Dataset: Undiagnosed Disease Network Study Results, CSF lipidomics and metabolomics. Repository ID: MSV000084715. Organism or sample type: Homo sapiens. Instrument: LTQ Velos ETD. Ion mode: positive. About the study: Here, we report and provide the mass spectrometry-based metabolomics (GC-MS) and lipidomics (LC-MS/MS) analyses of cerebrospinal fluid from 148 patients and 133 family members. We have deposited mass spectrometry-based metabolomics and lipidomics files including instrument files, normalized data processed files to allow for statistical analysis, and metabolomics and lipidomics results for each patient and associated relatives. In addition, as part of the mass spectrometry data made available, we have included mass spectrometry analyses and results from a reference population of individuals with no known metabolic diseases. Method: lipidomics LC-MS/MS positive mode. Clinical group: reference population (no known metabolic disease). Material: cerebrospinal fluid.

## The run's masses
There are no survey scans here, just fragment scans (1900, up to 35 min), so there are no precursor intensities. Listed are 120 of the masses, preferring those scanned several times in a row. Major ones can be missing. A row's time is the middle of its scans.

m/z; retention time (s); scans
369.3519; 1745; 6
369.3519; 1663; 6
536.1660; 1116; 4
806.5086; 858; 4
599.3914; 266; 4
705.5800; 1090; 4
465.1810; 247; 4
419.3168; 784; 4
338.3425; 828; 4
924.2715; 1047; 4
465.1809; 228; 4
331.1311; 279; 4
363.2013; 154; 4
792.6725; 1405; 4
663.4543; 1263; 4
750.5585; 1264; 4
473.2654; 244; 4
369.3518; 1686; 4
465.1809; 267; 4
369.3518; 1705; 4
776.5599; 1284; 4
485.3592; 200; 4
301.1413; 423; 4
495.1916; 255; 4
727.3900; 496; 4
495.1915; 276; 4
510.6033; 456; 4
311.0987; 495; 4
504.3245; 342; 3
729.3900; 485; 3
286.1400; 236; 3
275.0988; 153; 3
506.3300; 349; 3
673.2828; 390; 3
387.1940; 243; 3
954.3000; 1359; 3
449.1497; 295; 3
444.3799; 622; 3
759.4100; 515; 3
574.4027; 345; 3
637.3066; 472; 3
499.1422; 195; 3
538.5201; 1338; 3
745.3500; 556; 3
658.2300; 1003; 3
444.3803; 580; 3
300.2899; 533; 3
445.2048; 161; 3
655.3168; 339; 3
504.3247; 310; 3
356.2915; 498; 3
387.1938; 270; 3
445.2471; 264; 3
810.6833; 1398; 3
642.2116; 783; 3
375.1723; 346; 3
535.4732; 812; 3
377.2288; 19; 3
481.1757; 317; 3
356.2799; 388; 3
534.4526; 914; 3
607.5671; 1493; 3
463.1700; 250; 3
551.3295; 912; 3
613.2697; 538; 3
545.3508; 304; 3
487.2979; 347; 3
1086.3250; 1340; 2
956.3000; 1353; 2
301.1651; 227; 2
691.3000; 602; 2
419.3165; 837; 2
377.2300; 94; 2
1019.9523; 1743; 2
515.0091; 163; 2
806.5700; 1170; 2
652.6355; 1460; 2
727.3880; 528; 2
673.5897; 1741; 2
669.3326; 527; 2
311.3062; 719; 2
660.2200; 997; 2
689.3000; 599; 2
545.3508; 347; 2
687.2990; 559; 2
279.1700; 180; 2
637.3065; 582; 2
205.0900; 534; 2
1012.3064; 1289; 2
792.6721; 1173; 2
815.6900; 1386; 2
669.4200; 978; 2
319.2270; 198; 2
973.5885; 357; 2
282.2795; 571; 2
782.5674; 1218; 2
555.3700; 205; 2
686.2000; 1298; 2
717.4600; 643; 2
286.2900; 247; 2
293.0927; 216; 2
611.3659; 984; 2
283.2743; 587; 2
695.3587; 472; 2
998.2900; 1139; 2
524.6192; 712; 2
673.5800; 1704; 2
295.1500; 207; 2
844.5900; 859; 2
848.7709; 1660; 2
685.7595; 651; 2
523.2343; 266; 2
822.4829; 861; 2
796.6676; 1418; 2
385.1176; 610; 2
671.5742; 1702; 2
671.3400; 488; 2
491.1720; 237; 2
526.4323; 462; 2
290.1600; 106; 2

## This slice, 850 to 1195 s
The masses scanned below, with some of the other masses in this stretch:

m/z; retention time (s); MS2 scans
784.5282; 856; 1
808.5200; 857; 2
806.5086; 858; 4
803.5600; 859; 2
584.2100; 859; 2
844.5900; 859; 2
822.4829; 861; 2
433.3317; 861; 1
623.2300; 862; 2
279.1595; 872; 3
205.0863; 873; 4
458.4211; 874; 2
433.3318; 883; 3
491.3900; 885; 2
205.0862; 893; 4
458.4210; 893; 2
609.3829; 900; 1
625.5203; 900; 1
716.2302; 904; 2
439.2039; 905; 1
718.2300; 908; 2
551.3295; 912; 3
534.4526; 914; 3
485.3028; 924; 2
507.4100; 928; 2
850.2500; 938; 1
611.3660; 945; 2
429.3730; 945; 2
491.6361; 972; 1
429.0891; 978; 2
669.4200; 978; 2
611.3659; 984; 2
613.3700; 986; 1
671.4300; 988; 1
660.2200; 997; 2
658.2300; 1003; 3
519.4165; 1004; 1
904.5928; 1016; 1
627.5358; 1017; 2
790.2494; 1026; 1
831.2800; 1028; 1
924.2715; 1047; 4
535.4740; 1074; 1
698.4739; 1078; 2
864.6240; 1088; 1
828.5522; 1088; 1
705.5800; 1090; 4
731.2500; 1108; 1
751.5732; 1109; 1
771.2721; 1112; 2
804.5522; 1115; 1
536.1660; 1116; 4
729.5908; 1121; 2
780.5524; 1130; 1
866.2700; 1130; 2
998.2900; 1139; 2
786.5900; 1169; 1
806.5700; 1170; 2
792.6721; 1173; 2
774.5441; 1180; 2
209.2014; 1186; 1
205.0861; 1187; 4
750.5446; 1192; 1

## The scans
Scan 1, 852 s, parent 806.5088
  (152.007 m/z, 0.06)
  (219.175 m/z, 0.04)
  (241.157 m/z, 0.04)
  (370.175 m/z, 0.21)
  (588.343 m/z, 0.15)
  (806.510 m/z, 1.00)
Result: [M+Na]+ of C48H69N3O6; a weak lead is CC(C)Cc1cc(Cn2c(=O)n(Cc3cc(CC(C)C)c(O)c(C(C)(C)C)c3)c(=O)n(Cc3cc(CC(C)C)c(O)c(C(C)(C)C)c3)c2=O)cc(C(C)(C)C)c1O or something close to it. (p = 0.51). Class: Benzene and substituted derivatives.
Peak formulas, by exact mass:
  152.007: C3H3N3NaO3+
  219.175: C15H23O+
  241.157: C15H22NaO+
  370.175: C18H25N3NaO4+
  806.510: C48H69N3NaO6+ (precursor)

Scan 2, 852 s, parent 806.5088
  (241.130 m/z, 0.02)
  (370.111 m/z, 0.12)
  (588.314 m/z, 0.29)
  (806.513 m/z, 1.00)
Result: Best ion formula, uncertain: C48H69N3NaO6+. A better scan would help confirm this.

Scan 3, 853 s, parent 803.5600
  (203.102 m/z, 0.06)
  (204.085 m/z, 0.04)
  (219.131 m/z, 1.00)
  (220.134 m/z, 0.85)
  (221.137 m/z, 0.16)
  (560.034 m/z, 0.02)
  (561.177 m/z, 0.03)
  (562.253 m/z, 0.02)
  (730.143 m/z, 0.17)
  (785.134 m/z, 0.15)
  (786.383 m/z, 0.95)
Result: Best ion formula, uncertain: C48H73N4O6+. What was isolated is the M+2 isotope of that ion.

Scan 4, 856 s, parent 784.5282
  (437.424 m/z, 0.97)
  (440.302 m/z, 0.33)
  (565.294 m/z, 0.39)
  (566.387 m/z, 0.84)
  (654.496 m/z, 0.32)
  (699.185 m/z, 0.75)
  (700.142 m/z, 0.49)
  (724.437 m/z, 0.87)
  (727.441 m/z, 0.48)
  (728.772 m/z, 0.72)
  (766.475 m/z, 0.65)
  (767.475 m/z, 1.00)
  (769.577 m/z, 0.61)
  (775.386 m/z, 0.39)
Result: Comes out with scan 1, and the two masses fit one molecule, C48H69N3O6, as [M+Na]+ there and [M+H]+ here. That would make the ion C48H70N3O6+.

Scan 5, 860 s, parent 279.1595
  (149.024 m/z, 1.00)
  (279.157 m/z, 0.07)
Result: Likely formula C16H22O4 ([M+H]+, ion C16H23O4+). (p = 0.84). Class: Benzene and substituted derivatives.
Peak formulas, by exact mass:
  149.024: C8H5O3+
  279.157: C16H23O4+ (precursor)
Candidates for C16H22O4 [M+H]+, with the chance of each:
  Dibutyl phthalate, CCCCOC(=O)c1ccccc1C(=O)OCCCC: 34%
  Diisobutyl phthalate, CC(C)COC(=O)c1ccccc1C(=O)OCC(C)C: 7%
  Octyl hydrogen phthalate, CCCCCCCCOC(=O)c1ccccc1C(=O)O: 6%
  something else: 53%

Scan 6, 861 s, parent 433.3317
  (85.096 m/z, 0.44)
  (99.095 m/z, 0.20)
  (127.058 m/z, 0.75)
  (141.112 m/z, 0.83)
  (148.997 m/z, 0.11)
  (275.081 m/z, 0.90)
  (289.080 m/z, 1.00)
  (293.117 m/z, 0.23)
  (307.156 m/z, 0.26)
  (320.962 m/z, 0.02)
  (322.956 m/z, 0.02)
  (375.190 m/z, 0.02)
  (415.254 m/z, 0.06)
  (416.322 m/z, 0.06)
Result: Best ion formula, uncertain: C27H45O4+. A better scan would help confirm this. Some main peaks are unassigned, so the spectrum may be mixed.

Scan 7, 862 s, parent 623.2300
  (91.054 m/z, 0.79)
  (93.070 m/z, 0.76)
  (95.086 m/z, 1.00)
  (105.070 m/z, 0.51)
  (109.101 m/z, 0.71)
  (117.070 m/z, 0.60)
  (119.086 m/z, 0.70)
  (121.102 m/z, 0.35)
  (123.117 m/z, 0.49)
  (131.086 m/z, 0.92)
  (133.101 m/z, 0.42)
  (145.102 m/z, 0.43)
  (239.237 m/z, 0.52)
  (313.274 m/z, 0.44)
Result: Ranked ion formulas (unconfirmed): C37H35O9+ 0.12. Low-mass fragments fit 145.102 C11H13+, 133.101 C10H13+, 131.086 C10H11+, 123.117 C9H15+, 121.102 C9H13+, 119.086 C9H11+, 117.070 C9H9+, 109.101 C8H13+, 105.070 C8H9+, 95.086 C7H11+, 93.070 C7H9+, 91.054 C7H7+.

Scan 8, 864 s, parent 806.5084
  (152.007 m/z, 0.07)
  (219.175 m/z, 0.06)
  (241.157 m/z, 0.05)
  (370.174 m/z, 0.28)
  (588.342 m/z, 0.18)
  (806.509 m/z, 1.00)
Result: [M+Na]+ of C48H69N3O6; a weak lead is CC(C)Cc1cc(Cn2c(=O)n(Cc3cc(CC(C)C)c(O)c(C(C)(C)C)c3)c(=O)n(Cc3cc(CC(C)C)c(O)c(C(C)(C)C)c3)c2=O)cc(C(C)(C)C)c1O or something close to it. (p = 0.51). Class: Benzene and substituted derivatives.
Peak formulas, by exact mass:
  152.007: C3H3N3NaO3+
  219.175: C15H23O+
  241.157: C15H22NaO+
  370.174: C18H25N3NaO4+
  806.509: C48H69N3NaO6+ (precursor)

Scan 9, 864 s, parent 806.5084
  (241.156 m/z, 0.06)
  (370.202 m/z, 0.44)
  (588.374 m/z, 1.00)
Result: Best ion formula, uncertain: C48H69N3NaO6+. A better scan would help confirm this.

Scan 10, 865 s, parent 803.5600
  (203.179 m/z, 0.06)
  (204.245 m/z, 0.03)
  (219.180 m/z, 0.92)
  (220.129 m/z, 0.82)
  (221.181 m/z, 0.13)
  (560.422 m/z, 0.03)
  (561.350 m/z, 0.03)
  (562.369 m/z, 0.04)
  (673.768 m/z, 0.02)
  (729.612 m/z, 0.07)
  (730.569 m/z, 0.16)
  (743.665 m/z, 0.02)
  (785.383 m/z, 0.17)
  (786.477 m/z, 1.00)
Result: Best ion formula, uncertain: C48H73N4O6+. What was isolated is the M+2 isotope of that ion.

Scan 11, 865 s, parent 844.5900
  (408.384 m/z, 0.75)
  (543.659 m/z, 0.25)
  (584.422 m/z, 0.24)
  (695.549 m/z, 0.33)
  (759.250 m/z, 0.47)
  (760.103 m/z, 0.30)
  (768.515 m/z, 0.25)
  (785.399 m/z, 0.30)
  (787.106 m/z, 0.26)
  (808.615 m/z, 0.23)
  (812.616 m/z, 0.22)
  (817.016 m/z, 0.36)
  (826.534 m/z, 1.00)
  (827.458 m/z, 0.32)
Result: Best ion formula, uncertain: C49H83NO8P+. A better scan would help confirm this.

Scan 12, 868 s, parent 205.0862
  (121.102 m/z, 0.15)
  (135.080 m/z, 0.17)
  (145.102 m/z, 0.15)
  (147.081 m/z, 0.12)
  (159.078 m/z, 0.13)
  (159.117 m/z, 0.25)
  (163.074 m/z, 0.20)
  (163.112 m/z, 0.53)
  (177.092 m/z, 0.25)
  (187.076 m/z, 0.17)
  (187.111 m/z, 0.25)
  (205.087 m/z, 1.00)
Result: Best ion formula, uncertain: C12H13O3+. A better scan would help confirm this.

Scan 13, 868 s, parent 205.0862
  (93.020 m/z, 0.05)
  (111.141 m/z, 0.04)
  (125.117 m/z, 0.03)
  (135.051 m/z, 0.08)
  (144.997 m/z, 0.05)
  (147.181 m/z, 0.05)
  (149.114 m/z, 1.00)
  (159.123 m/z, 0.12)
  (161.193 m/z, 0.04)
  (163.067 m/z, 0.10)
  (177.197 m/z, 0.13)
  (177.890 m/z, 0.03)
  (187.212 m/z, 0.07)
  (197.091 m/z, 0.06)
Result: Best ion formula, uncertain: C12H13O3+. A better scan would help confirm this. Some main peaks are unassigned, so the spectrum may be mixed.

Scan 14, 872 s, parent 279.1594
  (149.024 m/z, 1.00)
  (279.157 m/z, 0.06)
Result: Likely formula C16H22O4 ([M+H]+, ion C16H23O4+). (p = 0.84). Class: Benzene and substituted derivatives.
Peak formulas, by exact mass:
  149.024: C8H5O3+
  279.157: C16H23O4+ (precursor)
Candidates for C16H22O4 [M+H]+, with the chance of each:
  Dibutyl phthalate, CCCCOC(=O)c1ccccc1C(=O)OCCCC: 34%
  Diisobutyl phthalate, CC(C)COC(=O)c1ccccc1C(=O)OCC(C)C: 5%
  Octyl hydrogen phthalate, CCCCCCCCOC(=O)c1ccccc1C(=O)O: 5%
  something else: 56%

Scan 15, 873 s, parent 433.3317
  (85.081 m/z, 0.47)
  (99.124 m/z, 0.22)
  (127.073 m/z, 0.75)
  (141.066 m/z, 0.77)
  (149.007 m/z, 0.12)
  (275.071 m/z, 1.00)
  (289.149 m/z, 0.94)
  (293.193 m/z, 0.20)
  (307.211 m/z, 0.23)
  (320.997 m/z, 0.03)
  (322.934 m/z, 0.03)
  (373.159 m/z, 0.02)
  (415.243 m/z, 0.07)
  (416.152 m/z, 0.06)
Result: Best ion formula, uncertain: C27H45O4+. A better scan would help confirm this. Some main peaks are unassigned, so the spectrum may be mixed.

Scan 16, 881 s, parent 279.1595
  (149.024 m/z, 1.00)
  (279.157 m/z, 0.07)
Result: [M+H]+ of C16H22O4; a weak lead is Dibutyl phthalate, CCCCOC(=O)c1ccccc1C(=O)OCCCC or something close to it. (p = 0.53). Class: Benzene and substituted derivatives.
Peak formulas, by exact mass:
  149.024: C8H5O3+
  279.157: C16H23O4+ (precursor)
Candidates for C16H22O4 [M+H]+, with the chance of each:
  Dibutyl phthalate, CCCCOC(=O)c1ccccc1C(=O)OCCCC: 37%
  Octyl hydrogen phthalate, CCCCCCCCOC(=O)c1ccccc1C(=O)O: 7%
  Diisobutyl phthalate, CC(C)COC(=O)c1ccccc1C(=O)OCC(C)C: 6%
  something else: 50%

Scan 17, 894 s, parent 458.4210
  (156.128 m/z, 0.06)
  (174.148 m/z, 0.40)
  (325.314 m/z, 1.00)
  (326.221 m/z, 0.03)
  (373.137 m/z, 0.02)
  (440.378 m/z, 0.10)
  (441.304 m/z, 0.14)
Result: Best ion formula, uncertain: C27H56NO4+. A better scan would help confirm this.

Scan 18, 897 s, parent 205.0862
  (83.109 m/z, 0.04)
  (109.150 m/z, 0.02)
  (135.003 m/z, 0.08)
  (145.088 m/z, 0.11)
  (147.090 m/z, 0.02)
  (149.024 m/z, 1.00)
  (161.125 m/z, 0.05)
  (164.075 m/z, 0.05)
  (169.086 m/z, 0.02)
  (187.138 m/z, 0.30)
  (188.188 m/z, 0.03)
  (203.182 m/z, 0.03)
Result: Likely formula C12H12O3 ([M+H]+, ion C12H13O3+). (p = 0.78).
Peak formulas, by exact mass:
  149.024: C8H5O3+

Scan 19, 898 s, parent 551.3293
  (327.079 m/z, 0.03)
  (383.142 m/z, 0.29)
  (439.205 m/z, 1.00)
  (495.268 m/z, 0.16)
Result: Tentatively bis(2,4-ditert-butylphenyl) phenyl phosphate, CC(C)(C)c1ccc(OP(=O)(Oc2ccccc2)Oc2ccc(C(C)(C)C)cc2C(C)(C)C)c(C(C)(C)C)c1 (C34H47O4P, [M+H]+). (p = 0.55). Class: Organic phosphoric acids and derivatives.
Peak formulas, by exact mass:
  383.142: C22H24O4P+
  439.205: C26H32O4P+
  495.268: C30H40O4P+
Candidates for C34H47O4P [M+H]+, with the chance of each:
  bis(2,4-ditert-butylphenyl) phenyl phosphate, CC(C)(C)c1ccc(OP(=O)(Oc2ccccc2)Oc2ccc(C(C)(C)C)cc2C(C)(C)C)c(C(C)(C)C)c1: 55%
  something else: 45%

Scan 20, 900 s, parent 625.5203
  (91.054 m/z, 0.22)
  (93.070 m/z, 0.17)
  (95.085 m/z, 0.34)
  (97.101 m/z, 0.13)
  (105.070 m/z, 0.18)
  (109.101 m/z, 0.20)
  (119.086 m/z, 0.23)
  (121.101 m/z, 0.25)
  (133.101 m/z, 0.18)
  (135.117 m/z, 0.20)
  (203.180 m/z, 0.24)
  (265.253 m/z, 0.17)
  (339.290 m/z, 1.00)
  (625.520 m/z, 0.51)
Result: Likely formula C41H70O5 ([M+H-H2O]+, ion C41H69O4+). (p = 0.98). Class: Glycerolipids.
Peak formulas, by exact mass:
  91.054: C7H7+
  93.070: C7H9+
  95.085: C7H11+
  97.101: C7H13+
  105.070: C8H9+
  109.101: C8H13+
  119.086: C9H11+
  121.101: C9H13+
  133.101: C10H13+
  135.117: C10H15+
  203.180: C15H23+
  265.253: C18H33O+
  339.290: C21H39O3+
  625.520: C41H69O4+ (precursor)

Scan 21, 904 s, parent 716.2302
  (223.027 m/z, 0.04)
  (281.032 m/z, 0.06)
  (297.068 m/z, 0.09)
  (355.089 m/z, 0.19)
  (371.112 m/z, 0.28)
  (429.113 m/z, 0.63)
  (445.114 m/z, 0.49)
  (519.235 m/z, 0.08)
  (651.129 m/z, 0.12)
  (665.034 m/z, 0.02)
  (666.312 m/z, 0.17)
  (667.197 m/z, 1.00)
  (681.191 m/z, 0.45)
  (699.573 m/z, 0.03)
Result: Reads as siloxane background ion. A better scan would help confirm this. (p = 0.93)

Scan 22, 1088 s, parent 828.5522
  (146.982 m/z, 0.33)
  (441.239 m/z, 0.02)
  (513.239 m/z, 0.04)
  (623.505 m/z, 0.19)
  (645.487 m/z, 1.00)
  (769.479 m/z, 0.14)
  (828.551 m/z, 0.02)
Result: Likely formula C46H80NO8P ([M+Na]+, ion C46H80NNaO8P+). (p = 0.98). Class: Glycerophospholipids.
Peak formulas, by exact mass:
  146.982: C2H5NaO4P+
  513.239: C27H39NaO6P+
  769.479: C43H71NaO8P+
  828.551: C46H80NNaO8P+ (precursor)

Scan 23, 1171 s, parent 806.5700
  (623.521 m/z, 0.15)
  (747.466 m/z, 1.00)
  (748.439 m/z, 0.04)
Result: Best ion formula, uncertain: C46H81NO8P+. Some main peaks are unassigned, so the spectrum may be mixed.

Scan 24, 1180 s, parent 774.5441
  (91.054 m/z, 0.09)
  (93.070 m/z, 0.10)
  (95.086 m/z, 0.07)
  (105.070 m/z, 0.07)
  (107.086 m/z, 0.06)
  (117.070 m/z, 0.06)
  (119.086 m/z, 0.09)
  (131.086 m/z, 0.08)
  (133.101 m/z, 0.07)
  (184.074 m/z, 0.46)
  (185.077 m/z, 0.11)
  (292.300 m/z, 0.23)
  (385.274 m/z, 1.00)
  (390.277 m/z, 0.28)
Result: Composition C45H77NO7P+; not identified further. (p = 1.00). Class: Glycerophospholipids.
Peak formulas, by exact mass:
  91.054: C7H7+
  93.070: C7H9+
  95.086: C7H11+
  105.070: C8H9+
  107.086: C8H11+
  117.070: C9H9+
  119.086: C9H11+
  131.086: C10H11+
  133.101: C10H13+
  184.074: C5H15NO4P+
  292.300: C20H38N+
  385.274: C25H37O3+
  390.277: C20H41NO4P+

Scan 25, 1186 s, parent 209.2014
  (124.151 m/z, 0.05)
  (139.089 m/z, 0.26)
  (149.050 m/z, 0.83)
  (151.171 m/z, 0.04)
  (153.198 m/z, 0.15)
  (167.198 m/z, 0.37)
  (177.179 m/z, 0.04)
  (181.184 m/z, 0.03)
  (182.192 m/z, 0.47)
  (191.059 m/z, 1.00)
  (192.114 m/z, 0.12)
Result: Composition C13H25N2+; not identified further. A better scan would help confirm this. Some main peaks are unassigned, so the spectrum may be mixed.

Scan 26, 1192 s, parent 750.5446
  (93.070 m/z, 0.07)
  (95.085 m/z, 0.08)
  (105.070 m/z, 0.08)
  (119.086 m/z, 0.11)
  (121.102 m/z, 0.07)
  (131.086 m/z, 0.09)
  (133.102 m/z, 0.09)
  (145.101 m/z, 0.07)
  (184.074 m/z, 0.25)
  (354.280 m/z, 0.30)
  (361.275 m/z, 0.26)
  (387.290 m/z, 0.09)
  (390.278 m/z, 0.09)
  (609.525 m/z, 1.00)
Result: Composition C43H77NO7P+; not identified further. (p = 0.99). Class: Glycerophospholipids.
Peak formulas, by exact mass:
  93.070: C7H9+
  95.085: C7H11+
  105.070: C8H9+
  119.086: C9H11+
  121.102: C9H13+
  131.086: C10H11+
  133.102: C10H13+
  145.101: C11H13+
  184.074: C5H15NO4P+
  354.280: C24H36NO+
  361.275: C23H37O3+
  387.290: C25H39O3+
  390.278: C20H41NO4P+
  609.525: C41H69O3+

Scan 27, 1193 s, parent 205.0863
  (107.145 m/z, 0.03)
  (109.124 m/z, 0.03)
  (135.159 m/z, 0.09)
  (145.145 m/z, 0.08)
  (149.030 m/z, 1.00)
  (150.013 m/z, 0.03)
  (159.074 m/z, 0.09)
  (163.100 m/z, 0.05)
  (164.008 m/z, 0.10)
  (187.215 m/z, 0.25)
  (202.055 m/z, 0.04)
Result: Best ion formula, uncertain: C12H13O3+. A better scan would help confirm this. Some main peaks are unassigned, so the spectrum may be mixed.

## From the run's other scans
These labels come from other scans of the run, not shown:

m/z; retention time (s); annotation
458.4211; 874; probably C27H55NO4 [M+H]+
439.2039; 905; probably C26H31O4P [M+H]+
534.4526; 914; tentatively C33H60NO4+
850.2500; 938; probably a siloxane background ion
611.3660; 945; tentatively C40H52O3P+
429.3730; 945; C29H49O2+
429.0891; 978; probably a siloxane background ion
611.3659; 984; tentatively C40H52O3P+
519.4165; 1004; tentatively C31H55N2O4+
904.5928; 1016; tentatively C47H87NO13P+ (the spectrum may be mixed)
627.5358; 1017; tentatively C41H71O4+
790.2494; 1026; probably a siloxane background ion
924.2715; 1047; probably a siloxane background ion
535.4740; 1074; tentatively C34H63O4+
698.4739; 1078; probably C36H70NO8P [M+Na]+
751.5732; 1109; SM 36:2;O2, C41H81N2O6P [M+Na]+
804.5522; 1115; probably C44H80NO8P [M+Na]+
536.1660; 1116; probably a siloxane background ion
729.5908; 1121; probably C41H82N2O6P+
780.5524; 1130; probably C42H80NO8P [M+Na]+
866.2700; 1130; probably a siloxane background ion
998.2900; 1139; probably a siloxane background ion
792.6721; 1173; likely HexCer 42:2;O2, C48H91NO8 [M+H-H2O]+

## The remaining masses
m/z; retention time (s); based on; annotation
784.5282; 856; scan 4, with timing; probably [M+H]+ of the molecule that gives 806.5086 (C48H69N3O6), usually a lab contaminant
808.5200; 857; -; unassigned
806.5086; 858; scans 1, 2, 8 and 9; tentatively CC(C)Cc1cc(Cn2c(=O)n(Cc3cc(CC(C)C)c(O)c(C(C)(C)C)c3)c(=O)n(Cc3cc(CC(C)C)c(O)c(C(C)(C)C)c3)c2=O)cc(C(C)(C)C)c1O or an isomer, C48H69N3O6 [M+Na]+, usually a lab contaminant
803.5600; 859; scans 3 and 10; perhaps an isotope peak of C48H73N4O6+
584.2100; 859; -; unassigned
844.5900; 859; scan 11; tentatively C49H83NO8P+
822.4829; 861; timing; probably [M+K]+ of the molecule that gives 806.5086 (C48H69N3O6), usually a lab contaminant
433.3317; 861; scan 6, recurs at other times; tentatively C27H45O4+ (the spectrum may be mixed) (perhaps background, or a peak's tail)
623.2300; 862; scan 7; unassigned
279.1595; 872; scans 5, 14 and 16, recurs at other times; tentatively Dibutyl phthalate or an isomer, C16H22O4 [M+H]+, usually a lab contaminant (perhaps background, or a peak's tail)
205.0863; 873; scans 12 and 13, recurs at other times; tentatively C12H13O3+ (perhaps background, or a peak's tail)
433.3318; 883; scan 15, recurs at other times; tentatively C27H45O4+ (the spectrum may be mixed) (perhaps background, or a peak's tail)
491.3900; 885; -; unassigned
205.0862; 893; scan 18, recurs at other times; probably C12H12O3 [M+H]+ (perhaps background, or a peak's tail)
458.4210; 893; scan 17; tentatively C27H56NO4+
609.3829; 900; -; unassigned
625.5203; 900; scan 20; probably C41H70O5 [M+H-H2O]+
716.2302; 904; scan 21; probably a siloxane background ion
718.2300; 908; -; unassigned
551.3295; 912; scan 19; tentatively bis(2,4-ditert-butylphenyl) phenyl phosphate, C34H47O4P [M+H]+, usually a lab contaminant
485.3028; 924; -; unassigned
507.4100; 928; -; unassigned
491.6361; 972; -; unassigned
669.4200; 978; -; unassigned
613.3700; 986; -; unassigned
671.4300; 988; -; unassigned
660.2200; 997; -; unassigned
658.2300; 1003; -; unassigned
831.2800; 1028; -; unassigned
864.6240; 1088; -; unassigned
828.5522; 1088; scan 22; probably C46H80NO8P [M+Na]+
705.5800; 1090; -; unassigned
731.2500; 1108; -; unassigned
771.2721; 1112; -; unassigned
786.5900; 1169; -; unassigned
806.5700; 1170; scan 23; tentatively C46H81NO8P+ (the spectrum may be mixed)
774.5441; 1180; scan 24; C45H77NO7P+
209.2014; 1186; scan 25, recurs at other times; probably C13H25N2+ (the spectrum may be mixed) (perhaps background, or a peak's tail)
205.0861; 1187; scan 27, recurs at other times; tentatively C12H13O3+ (the spectrum may be mixed) (perhaps background, or a peak's tail)
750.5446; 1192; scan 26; C43H77NO7P+

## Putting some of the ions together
- At 858 s, 3 masses probably come from one molecule, tentatively CC(C)Cc1cc(Cn2c(=O)n(Cc3cc(CC(C)C)c(O)c(C(C)(C)C)c3)c(=O)n(Cc3cc(CC(C)C)c(O)c(C(C)(C)C)c3)c2=O)cc(C(C)(C)C)c1O or an isomer (C48H69N3O6), usually a lab contaminant: 806.5086 [M+Na]+, 784.5282 [M+H]+ and 822.4829 [M+K]+.